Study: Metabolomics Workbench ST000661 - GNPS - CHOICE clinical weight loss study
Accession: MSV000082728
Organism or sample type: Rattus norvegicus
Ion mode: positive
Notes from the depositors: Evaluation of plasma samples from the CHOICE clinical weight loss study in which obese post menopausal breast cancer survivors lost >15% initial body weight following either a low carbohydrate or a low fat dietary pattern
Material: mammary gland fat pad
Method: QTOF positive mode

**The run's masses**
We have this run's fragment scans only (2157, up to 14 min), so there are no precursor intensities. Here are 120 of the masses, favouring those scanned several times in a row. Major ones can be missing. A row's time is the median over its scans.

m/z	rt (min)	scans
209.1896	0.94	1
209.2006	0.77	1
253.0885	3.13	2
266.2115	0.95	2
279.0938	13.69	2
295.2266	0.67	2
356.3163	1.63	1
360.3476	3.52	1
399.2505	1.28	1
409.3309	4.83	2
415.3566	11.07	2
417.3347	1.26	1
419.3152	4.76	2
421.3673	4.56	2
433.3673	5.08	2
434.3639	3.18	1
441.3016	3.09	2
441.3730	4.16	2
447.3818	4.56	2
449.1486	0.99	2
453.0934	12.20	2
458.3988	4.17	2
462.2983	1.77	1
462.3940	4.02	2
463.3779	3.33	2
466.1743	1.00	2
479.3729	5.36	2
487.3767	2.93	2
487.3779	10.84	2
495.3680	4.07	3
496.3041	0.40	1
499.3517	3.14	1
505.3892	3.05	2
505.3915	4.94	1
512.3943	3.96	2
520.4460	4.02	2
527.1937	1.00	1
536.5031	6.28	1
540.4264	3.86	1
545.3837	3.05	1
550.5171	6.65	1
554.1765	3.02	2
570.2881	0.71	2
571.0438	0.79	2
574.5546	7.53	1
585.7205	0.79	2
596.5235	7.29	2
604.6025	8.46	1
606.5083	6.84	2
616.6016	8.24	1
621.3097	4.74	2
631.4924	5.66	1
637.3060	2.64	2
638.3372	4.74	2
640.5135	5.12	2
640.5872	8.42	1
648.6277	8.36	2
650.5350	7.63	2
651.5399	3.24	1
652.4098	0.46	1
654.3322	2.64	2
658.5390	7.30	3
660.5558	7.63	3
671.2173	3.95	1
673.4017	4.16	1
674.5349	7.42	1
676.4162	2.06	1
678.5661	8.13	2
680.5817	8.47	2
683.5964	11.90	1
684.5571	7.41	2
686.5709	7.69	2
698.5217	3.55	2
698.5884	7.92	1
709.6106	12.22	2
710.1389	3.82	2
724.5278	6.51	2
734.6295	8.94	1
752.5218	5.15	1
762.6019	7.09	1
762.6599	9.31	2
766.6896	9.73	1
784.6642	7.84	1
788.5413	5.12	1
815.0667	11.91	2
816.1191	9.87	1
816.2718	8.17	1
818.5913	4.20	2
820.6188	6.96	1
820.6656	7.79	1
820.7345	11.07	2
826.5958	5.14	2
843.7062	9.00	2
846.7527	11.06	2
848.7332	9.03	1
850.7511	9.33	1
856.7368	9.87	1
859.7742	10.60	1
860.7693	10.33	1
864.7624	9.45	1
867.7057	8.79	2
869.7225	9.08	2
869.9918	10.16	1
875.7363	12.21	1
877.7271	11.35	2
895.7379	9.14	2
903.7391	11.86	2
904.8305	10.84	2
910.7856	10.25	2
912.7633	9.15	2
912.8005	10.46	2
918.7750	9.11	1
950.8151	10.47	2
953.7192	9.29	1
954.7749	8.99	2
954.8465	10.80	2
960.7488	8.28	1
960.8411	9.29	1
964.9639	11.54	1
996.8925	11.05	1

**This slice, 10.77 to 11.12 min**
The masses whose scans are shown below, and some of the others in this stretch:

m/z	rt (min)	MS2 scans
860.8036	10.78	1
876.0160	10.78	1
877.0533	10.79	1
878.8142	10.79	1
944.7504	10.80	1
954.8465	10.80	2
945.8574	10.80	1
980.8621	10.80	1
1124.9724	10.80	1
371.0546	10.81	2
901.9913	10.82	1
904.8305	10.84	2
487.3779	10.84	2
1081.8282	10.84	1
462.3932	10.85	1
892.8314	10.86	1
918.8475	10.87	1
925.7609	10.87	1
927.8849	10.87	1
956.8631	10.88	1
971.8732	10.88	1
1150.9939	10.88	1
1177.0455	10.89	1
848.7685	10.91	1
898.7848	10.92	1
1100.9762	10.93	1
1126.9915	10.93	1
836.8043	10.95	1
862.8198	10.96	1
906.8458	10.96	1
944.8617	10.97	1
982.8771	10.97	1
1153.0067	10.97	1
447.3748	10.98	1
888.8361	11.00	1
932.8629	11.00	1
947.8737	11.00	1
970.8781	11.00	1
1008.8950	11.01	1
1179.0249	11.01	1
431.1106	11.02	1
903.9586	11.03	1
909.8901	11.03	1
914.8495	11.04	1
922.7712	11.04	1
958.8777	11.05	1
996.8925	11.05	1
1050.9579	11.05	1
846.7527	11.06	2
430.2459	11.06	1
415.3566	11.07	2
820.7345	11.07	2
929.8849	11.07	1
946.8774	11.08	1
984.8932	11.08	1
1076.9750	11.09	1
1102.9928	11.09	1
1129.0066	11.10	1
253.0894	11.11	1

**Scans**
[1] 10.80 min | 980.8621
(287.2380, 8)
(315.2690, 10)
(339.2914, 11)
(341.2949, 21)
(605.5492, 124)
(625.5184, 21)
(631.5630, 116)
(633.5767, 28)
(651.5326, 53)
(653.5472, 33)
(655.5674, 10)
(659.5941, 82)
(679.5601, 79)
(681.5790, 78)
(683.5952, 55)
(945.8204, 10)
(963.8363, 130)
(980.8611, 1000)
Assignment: triacylglycerol; TG 60:6; C63H110O6; [M+NH4]+. Only the total of carbons and double bonds is known.
Fragment ions:
  980.8611 precursor
  963.8363 C63H111O6+ loss of NH3
  683.5952 C45H79O4+
  681.5790 C45H77O4+
  659.5941 C43H79O4+
  655.5674 C43H75O4+
  653.5472 C43H73O4+
  651.5326 C43H71O4+
  631.5630 C41H75O4+
  625.5184 C41H69O4+
  605.5492 C39H73O4+
  339.2914 C21H39O3+
  315.2690 C22H35O+
  287.2380 C20H31O+

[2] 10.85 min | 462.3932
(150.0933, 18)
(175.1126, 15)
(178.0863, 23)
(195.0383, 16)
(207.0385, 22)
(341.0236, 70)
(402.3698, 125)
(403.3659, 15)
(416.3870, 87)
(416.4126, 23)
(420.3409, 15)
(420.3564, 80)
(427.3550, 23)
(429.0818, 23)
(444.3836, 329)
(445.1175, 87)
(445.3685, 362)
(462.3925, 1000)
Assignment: Composition C29H52NO3+; not identified further. Another ion of the same compound would help confirm this. Confidence 0.90.
Fragment ions:
  462.3925 precursor
  445.3685 C29H49O3+ loss of NH3
  444.3836 C29H50NO2+ loss of H2O
  427.3550 C29H47O2+ loss of H2O + NH3
  416.3870 C28H50NO+ loss of CH2O2
  178.0863 C10H12NO2+
  175.1126 C12H15O+

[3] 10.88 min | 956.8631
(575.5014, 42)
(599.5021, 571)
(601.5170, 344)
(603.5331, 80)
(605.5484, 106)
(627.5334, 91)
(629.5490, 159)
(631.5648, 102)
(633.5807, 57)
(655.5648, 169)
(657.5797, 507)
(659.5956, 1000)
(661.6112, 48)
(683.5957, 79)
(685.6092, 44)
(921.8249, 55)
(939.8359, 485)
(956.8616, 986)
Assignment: [M+NH4]+ of TG 58:4, C61H110O6 (rule-based lipid annotation).
Fragment ions:
  956.8616 precursor
  939.8359 C61H111O6+ loss of NH3
  921.8249 C61H109O5+ loss of H2O + NH3
  683.5957 C45H79O4+
  661.6112 C43H81O4+
  659.5956 C43H79O4+
  657.5797 C43H77O4+
  655.5648 C43H75O4+
  633.5807 C41H77O4+
  631.5648 C41H75O4+
  629.5490 C41H73O4+
  627.5334 C41H71O4+
  605.5484 C39H73O4+
  603.5331 C39H71O4+
  601.5170 C39H69O4+
  599.5021 C39H67O4+
  575.5014 C37H67O4+

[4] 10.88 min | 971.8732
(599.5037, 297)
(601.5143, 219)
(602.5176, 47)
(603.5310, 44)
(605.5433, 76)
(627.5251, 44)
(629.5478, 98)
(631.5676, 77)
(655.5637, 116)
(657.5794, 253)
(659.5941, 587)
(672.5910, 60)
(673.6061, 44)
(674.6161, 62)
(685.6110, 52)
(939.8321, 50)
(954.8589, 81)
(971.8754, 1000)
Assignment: Composition C61H115N2O6+; not identified further. Another ion of the same compound would help confirm this. Confidence 0.96.
Fragment ions:
  971.8754 precursor
  673.6061 C39H81N2O6+
  672.5910 C43H78NO4+
  631.5676 C41H75O4+
  605.5433 C34H73N2O6+
  603.5310 C34H71N2O6+
  601.5143 C34H69N2O6+

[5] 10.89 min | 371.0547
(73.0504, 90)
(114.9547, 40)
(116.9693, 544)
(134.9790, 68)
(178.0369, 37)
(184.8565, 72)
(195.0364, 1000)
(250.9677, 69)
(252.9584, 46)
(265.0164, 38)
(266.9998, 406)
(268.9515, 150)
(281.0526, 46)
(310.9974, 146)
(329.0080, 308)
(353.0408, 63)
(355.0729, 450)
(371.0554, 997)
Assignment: Likely siloxane background ion. Confidence 0.95.

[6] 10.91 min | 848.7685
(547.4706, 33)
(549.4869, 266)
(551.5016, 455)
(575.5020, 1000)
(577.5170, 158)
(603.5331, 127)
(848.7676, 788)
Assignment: Lipid: TG 50:2 (C53H98O6, [M+NH4]+). Only the total of carbons and double bonds is known.
Fragment ions:
  848.7676 precursor
  603.5331 C39H71O4+
  577.5170 C37H69O4+
  575.5020 C37H67O4+
  551.5016 C35H67O4+
  549.4869 C35H65O4+

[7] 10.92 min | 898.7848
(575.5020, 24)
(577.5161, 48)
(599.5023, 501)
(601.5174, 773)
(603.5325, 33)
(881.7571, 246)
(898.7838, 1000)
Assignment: Level 3: TG 54:5 | C57H100O6 | [M+NH4]+. Sum composition; the individual chains are not resolved.
Fragment ions:
  898.7838 precursor
  881.7571 C57H101O6+ loss of NH3
  603.5325 C39H71O4+
  601.5174 C39H69O4+
  599.5023 C39H67O4+
  577.5161 C37H69O4+

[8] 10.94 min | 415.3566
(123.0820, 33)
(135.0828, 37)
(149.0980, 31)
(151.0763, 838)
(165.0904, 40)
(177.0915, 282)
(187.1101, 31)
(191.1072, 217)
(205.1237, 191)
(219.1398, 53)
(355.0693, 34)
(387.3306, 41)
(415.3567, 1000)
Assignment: Composition C28H47O2+; not identified further. Confidence 0.99.
Fragment ions:
  415.3567 precursor
  205.1237 C13H17O2+
  191.1072 C12H15O2+
  177.0915 C11H13O2+
  165.0904 C10H13O2+
  151.0763 C9H11O2+

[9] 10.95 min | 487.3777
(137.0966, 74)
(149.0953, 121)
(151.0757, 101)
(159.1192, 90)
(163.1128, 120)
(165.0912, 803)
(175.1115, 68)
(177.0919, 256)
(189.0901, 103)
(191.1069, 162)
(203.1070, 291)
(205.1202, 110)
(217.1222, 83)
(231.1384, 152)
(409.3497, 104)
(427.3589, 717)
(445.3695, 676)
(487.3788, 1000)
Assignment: Composition C31H51O4+; not identified further. Confidence 1.00. Class: Prenol lipids.
Fragment ions:
  487.3788 precursor
  445.3695 C29H49O3+ loss of C2H2O
  427.3589 C29H47O2+ loss of C2H4O2
  409.3497 C29H45O+ loss of C2H6O3
  231.1384 C15H19O2+
  217.1222 C14H17O2+
  203.1070 C13H15O2+
  191.1069 C12H15O2+
  189.0901 C12H13O2+
  177.0919 C11H13O2+
  175.1115 C12H15O+
  165.0912 C10H13O2+
  163.1128 C11H15O+
  151.0757 C9H11O2+
  149.0953 C10H13O+
  137.0966 C9H13O+

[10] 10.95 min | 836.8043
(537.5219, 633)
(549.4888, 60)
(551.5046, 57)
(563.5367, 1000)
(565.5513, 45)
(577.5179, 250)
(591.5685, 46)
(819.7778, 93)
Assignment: Ion formula probably C53H106NO5+. A better scan would help confirm this.

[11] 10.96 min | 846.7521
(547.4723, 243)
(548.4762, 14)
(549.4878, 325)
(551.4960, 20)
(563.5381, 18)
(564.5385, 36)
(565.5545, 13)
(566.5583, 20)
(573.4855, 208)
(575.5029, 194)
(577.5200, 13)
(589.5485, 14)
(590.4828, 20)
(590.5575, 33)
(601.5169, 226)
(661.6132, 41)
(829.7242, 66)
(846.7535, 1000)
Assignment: Lipid: TG 50:3 (C53H96O6, [M+NH4]+). Only the total of carbons and double bonds is known.
Fragment ions:
  846.7535 precursor
  829.7242 C53H97O6+ loss of NH3
  661.6132 C43H81O4+ loss of C10H19NO2
  601.5169 C39H69O4+
  575.5029 C37H67O4+
  573.4855 C37H65O4+
  565.5545 C37H73O3+
  564.5385 C36H70NO3+
  563.5381 C37H71O3+
  549.4878 C35H65O4+
  547.4723 C35H63O4+

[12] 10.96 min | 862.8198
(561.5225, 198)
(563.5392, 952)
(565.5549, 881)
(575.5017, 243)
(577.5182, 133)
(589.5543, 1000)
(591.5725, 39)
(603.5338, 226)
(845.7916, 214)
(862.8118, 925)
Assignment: Tentative: TG O-52:2 (C55H104O5, [M+NH4]+). Sum composition; the individual chains are not resolved. (ether triacylglycerol).
Fragment ions:
  589.5543 C39H73O3+
  577.5182 C37H69O4+
  565.5549 C37H73O3+
  563.5392 C37H71O3+
  561.5225 C37H69O3+

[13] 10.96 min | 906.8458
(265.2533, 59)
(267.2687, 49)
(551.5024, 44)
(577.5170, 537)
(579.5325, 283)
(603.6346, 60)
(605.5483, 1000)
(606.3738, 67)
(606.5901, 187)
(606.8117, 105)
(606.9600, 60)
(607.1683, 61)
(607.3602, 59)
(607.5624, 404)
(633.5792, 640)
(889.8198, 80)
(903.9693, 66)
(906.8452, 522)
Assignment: Lipid: TG 54:1 (C57H108O6, [M+NH4]+).
Fragment ions:
  906.8452 precursor
  889.8198 C57H109O6+ loss of NH3
  633.5792 C41H77O4+
  605.5483 C39H73O4+
  579.5325 C37H71O4+
  577.5170 C37H69O4+
  551.5024 C35H67O4+
  267.2687 C18H35O+
  265.2533 C18H33O+

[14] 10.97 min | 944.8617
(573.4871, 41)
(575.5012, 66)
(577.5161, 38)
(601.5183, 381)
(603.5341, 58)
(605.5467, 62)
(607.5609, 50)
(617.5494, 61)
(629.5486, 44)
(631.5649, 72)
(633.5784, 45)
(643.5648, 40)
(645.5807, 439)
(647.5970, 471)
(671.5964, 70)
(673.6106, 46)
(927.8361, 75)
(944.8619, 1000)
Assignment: Level 3: TG 57:3 | C60H110O6 | [M+NH4]+. Only the total of carbons and double bonds is known.
Fragment ions:
  944.8619 precursor
  927.8361 C60H111O6+ loss of NH3
  673.6106 C44H81O4+
  671.5964 C44H79O4+
  647.5970 C42H79O4+
  645.5807 C42H77O4+
  643.5648 C42H75O4+
  633.5784 C41H77O4+
  631.5649 C41H75O4+
  629.5486 C41H73O4+
  617.5494 C40H73O4+
  603.5341 C39H71O4+
  601.5183 C39H69O4+
  577.5161 C37H69O4+
  575.5012 C37H67O4+
  573.4871 C37H65O4+

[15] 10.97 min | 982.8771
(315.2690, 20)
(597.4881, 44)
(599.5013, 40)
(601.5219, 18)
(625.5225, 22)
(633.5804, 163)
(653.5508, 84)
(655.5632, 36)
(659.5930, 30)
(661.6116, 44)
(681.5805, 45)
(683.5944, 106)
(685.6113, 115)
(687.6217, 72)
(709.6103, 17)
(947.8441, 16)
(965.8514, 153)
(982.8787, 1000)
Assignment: Level 3: TG 60:5 | C63H112O6 | [M+NH4]+.
Fragment ions:
  982.8787 precursor
  965.8514 C63H113O6+ loss of NH3
  947.8441 C63H111O5+ loss of H2O + NH3
  709.6103 C47H81O4+
  685.6113 C45H81O4+
  683.5944 C45H79O4+
  681.5805 C45H77O4+
  661.6116 C43H81O4+
  655.5632 C43H75O4+
  653.5508 C43H73O4+
  633.5804 C41H77O4+
  625.5225 C41H69O4+
  601.5219 C39H69O4+
  599.5013 C39H67O4+
  597.4881 C39H65O4+
  315.2690 C22H35O+

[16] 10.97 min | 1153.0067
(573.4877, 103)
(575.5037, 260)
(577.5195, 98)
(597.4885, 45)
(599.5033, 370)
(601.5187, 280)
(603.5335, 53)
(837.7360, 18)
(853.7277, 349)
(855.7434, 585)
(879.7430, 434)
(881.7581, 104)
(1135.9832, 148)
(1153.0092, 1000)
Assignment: Likely formula C73H130O8 ([M+NH4]+, ion C73H134NO8+). Confidence 0.98. Class: Glycerolipids.
Fragment ions:
  1153.0092 precursor
  1135.9832 C73H131O8+ loss of NH3
  881.7581 C57H101O6+
  879.7430 C57H99O6+
  855.7434 C55H99O6+
  853.7277 C55H97O6+

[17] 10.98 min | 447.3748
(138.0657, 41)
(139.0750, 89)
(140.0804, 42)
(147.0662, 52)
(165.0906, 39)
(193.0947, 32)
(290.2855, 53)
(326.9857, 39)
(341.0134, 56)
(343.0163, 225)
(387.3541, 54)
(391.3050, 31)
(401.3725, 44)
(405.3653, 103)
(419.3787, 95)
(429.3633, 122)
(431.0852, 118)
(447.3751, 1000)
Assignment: Mass differences fit C2H2O to 405.3653, CH2O2 to 401.3725, C2H4O2 to 387.3541. Low-mass fragments fit 138.0657 C6H8N3O+.

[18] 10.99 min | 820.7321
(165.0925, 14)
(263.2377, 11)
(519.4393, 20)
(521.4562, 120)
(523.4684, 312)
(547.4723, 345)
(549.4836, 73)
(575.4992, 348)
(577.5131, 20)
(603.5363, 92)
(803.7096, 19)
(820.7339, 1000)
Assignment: Ion formula probably C51H98NO6+. A better scan would help confirm this.

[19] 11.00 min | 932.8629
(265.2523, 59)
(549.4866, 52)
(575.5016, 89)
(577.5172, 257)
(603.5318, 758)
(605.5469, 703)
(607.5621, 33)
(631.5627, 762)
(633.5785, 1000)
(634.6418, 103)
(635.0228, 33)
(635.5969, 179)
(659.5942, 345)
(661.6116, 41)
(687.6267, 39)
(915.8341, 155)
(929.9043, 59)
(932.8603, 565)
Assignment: Level 3: TG 56:2 | C59H110O6 | [M+NH4]+.
Fragment ions:
  932.8603 precursor
  915.8341 C59H111O6+ loss of NH3
  661.6116 C43H81O4+
  659.5942 C43H79O4+
  635.5969 C41H79O4+
  633.5785 C41H77O4+
  603.5318 C39H71O4+
  577.5172 C37H69O4+
  575.5016 C37H67O4+
  549.4866 C35H65O4+
  265.2523 C18H33O+

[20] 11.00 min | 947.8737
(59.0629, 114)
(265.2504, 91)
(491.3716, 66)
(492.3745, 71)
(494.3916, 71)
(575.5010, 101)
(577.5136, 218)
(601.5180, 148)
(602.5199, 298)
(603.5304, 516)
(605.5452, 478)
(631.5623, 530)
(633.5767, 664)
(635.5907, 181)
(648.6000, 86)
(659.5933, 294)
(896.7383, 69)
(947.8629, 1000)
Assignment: Composition C59H115N2O6+; not identified further. Another ion of the same compound would help confirm this. Confidence 0.96.
Fragment ions:
  659.5933 C38H79N2O6+
  633.5767 C36H77N2O6+
  631.5623 C36H75N2O6+
  605.5452 C34H73N2O6+
  603.5304 C34H71N2O6+
  601.5180 C34H69N2O6+
  577.5136 C32H69N2O6+
  491.3716 C30H51O5+

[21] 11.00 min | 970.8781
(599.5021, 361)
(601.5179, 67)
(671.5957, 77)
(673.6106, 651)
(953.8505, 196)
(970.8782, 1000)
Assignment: Lipid: TG 59:4 (C62H112O6, [M+NH4]+). Only the total of carbons and double bonds is known.
Fragment ions:
  970.8782 precursor
  953.8505 C62H113O6+ loss of NH3
  673.6106 C44H81O4+
  671.5957 C44H79O4+
  601.5179 C39H69O4+
  599.5021 C39H67O4+

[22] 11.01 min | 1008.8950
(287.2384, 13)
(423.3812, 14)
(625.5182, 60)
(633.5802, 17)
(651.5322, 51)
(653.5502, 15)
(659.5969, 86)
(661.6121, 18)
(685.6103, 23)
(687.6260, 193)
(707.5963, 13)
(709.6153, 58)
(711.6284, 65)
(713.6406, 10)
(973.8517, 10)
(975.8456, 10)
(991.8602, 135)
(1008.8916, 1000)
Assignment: Composition C65H118NO6+; not identified further. Confidence 0.98. Class: Glycerolipids.
Fragment ions:
  1008.8916 precursor
  713.6406 C47H85O4+
  711.6284 C47H83O4+
  709.6153 C47H81O4+
  707.5963 C47H79O4+
  687.6260 C45H83O4+
  685.6103 C45H81O4+
  661.6121 C43H81O4+
  659.5969 C43H79O4+
  653.5502 C43H73O4+
  651.5322 C43H71O4+
  633.5802 C41H77O4+
  625.5182 C41H69O4+
  423.3812 C27H51O3+
  287.2384 C20H31O+

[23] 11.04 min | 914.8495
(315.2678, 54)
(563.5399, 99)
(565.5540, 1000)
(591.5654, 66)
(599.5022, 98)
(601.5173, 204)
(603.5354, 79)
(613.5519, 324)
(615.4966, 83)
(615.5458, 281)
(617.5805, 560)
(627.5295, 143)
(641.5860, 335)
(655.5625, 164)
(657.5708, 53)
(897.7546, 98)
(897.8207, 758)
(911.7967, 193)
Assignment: Ion formula probably C59H112NO5+. Another ion of the same compound would help confirm this.

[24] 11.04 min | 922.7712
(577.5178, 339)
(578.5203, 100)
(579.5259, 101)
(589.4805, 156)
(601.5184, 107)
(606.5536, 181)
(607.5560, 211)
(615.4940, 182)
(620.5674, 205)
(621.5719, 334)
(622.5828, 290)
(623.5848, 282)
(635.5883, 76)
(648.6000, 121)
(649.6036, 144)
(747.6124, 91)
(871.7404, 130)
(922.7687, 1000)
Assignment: Ion formula probably C59H102NO6+. The selected precursor is its M+2 isotope peak. Confidence 0.52.

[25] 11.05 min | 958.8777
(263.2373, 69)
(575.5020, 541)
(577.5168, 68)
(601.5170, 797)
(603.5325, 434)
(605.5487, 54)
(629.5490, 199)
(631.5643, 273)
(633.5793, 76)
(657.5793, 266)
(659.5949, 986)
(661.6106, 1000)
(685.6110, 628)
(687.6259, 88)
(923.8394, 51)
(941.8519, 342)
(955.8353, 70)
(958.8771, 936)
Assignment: Level 3: TG 58:3 | C61H112O6 | [M+NH4]+.
Fragment ions:
  958.8771 precursor
  941.8519 C61H113O6+ loss of NH3
  923.8394 C61H111O5+ loss of H2O + NH3
  687.6259 C45H83O4+
  685.6110 C45H81O4+
  661.6106 C43H81O4+
  659.5949 C43H79O4+
  657.5793 C43H77O4+
  633.5793 C41H77O4+
  631.5643 C41H75O4+
  629.5490 C41H73O4+
  605.5487 C39H73O4+
  603.5325 C39H71O4+
  601.5170 C39H69O4+
  577.5168 C37H69O4+
  575.5020 C37H67O4+
  263.2373 C18H31O+

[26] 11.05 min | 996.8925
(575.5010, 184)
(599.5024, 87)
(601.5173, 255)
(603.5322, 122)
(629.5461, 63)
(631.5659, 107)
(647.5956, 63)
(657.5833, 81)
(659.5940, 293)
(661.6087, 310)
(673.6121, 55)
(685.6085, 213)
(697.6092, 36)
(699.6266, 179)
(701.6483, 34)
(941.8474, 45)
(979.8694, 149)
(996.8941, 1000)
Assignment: Level 3: TG 61:5 | C64H114O6 | [M+NH4]+. Sum composition; the individual chains are not resolved.
Fragment ions:
  996.8941 precursor
  979.8694 C64H115O6+ loss of NH3
  941.8474 C60H111NO6+•
  701.6483 C46H85O4+
  699.6266 C46H83O4+
  673.6121 C44H81O4+
  659.5940 C43H79O4+
  657.5833 C43H77O4+
  647.5956 C42H79O4+
  631.5659 C41H75O4+
  603.5322 C39H71O4+
  601.5173 C39H69O4+
  599.5024 C39H67O4+
  575.5010 C37H67O4+

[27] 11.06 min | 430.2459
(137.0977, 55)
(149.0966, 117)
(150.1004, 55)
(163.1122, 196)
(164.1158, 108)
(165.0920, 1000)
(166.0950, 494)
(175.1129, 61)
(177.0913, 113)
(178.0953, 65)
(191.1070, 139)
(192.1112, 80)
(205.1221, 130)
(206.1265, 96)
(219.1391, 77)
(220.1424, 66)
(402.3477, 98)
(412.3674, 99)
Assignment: Low-mass fragments fit 165.0920 C10H13O2+, 149.0966 C10H13O+.

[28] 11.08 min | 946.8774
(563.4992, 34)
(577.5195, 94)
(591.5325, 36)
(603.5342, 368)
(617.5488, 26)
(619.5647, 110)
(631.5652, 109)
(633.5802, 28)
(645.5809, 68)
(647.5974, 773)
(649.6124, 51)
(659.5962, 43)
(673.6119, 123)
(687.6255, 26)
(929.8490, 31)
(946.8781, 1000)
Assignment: Level 3: TG 57:2 | C60H112O6 | [M+NH4]+.
Fragment ions:
  946.8781 precursor
  673.6119 C44H81O4+
  659.5962 C43H79O4+
  649.6124 C42H81O4+
  647.5974 C42H79O4+
  645.5809 C42H77O4+
  631.5652 C41H75O4+
  619.5647 C40H75O4+
  603.5342 C39H71O4+
  591.5325 C38H71O4+
  577.5195 C37H69O4+

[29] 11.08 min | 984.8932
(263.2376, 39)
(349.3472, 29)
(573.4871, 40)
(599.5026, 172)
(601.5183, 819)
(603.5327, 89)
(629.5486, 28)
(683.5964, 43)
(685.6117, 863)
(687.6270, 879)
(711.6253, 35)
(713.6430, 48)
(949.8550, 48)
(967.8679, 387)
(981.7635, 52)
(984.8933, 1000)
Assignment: Lipid: TG 60:4 (C63H114O6, [M+NH4]+). Only the total of carbons and double bonds is known.
Fragment ions:
  984.8933 precursor
  967.8679 C63H115O6+ loss of NH3
  949.8550 C63H113O5+ loss of H2O + NH3
  713.6430 C47H85O4+
  687.6270 C45H83O4+
  685.6117 C45H81O4+
  683.5964 C45H79O4+
  603.5327 C39H71O4+
  601.5183 C39H69O4+
  599.5026 C39H67O4+
  573.4871 C37H65O4+
  263.2376 C18H31O+

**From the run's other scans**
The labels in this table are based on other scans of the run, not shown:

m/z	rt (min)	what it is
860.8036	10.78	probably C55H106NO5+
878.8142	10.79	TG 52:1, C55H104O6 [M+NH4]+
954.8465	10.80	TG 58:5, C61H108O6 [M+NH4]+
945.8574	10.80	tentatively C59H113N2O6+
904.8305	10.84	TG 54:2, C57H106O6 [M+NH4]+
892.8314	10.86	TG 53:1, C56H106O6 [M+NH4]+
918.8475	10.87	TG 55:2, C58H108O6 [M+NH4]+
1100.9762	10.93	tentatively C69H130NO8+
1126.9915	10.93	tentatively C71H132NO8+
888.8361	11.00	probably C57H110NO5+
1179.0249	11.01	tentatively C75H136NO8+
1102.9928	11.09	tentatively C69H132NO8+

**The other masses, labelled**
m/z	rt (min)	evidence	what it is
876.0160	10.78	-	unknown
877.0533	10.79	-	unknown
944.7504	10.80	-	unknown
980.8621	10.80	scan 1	TG 60:6, C63H110O6 [M+NH4]+
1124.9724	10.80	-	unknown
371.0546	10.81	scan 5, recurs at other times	probably a siloxane background ion (perhaps background, or a peak's tail)
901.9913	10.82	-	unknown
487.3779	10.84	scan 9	C31H51O4+
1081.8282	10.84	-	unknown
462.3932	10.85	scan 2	probably C29H52NO3+
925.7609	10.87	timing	probably [M+K]+ of the molecule that gives 904.8305 (TG 54:2)
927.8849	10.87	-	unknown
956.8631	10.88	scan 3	TG 58:4, C61H110O6 [M+NH4]+
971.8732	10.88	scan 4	probably C61H115N2O6+
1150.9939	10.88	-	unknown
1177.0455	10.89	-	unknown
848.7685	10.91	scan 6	TG 50:2, C53H98O6 [M+NH4]+
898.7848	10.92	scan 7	TG 54:5, C57H100O6 [M+NH4]+
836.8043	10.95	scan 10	tentatively C53H106NO5+
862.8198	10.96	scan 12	tentatively TG O-52:2 or an isomer, C55H104O5 [M+NH4]+
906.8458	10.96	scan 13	TG 54:1, C57H108O6 [M+NH4]+
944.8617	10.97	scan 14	TG 57:3, C60H110O6 [M+NH4]+
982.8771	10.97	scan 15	TG 60:5, C63H112O6 [M+NH4]+
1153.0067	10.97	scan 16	probably C73H130O8 [M+NH4]+
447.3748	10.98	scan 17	unknown
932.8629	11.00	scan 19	TG 56:2, C59H110O6 [M+NH4]+
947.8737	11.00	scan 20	probably C59H115N2O6+
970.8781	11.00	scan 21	TG 59:4, C62H112O6 [M+NH4]+
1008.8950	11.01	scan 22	C65H118NO6+
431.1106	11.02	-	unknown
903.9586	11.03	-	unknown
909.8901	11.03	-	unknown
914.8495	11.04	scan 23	tentatively C59H112NO5+
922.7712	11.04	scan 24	perhaps an isotope peak of C59H102NO6+
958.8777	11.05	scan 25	TG 58:3, C61H112O6 [M+NH4]+
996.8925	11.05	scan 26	TG 61:5, C64H114O6 [M+NH4]+
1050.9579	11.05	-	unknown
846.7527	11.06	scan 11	TG 50:3, C53H96O6 [M+NH4]+
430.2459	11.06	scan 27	unknown
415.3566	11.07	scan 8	C28H47O2+
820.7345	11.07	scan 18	tentatively C51H98NO6+
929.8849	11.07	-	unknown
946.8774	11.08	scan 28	TG 57:2, C60H112O6 [M+NH4]+
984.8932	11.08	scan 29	TG 60:4, C63H114O6 [M+NH4]+
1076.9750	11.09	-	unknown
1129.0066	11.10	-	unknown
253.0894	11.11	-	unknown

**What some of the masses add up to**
- At 10.84 min, 2 masses probably come from one molecule, TG 54:2 (C57H106O6): 904.8305 [M+NH4]+ and 925.7609 [M+K]+.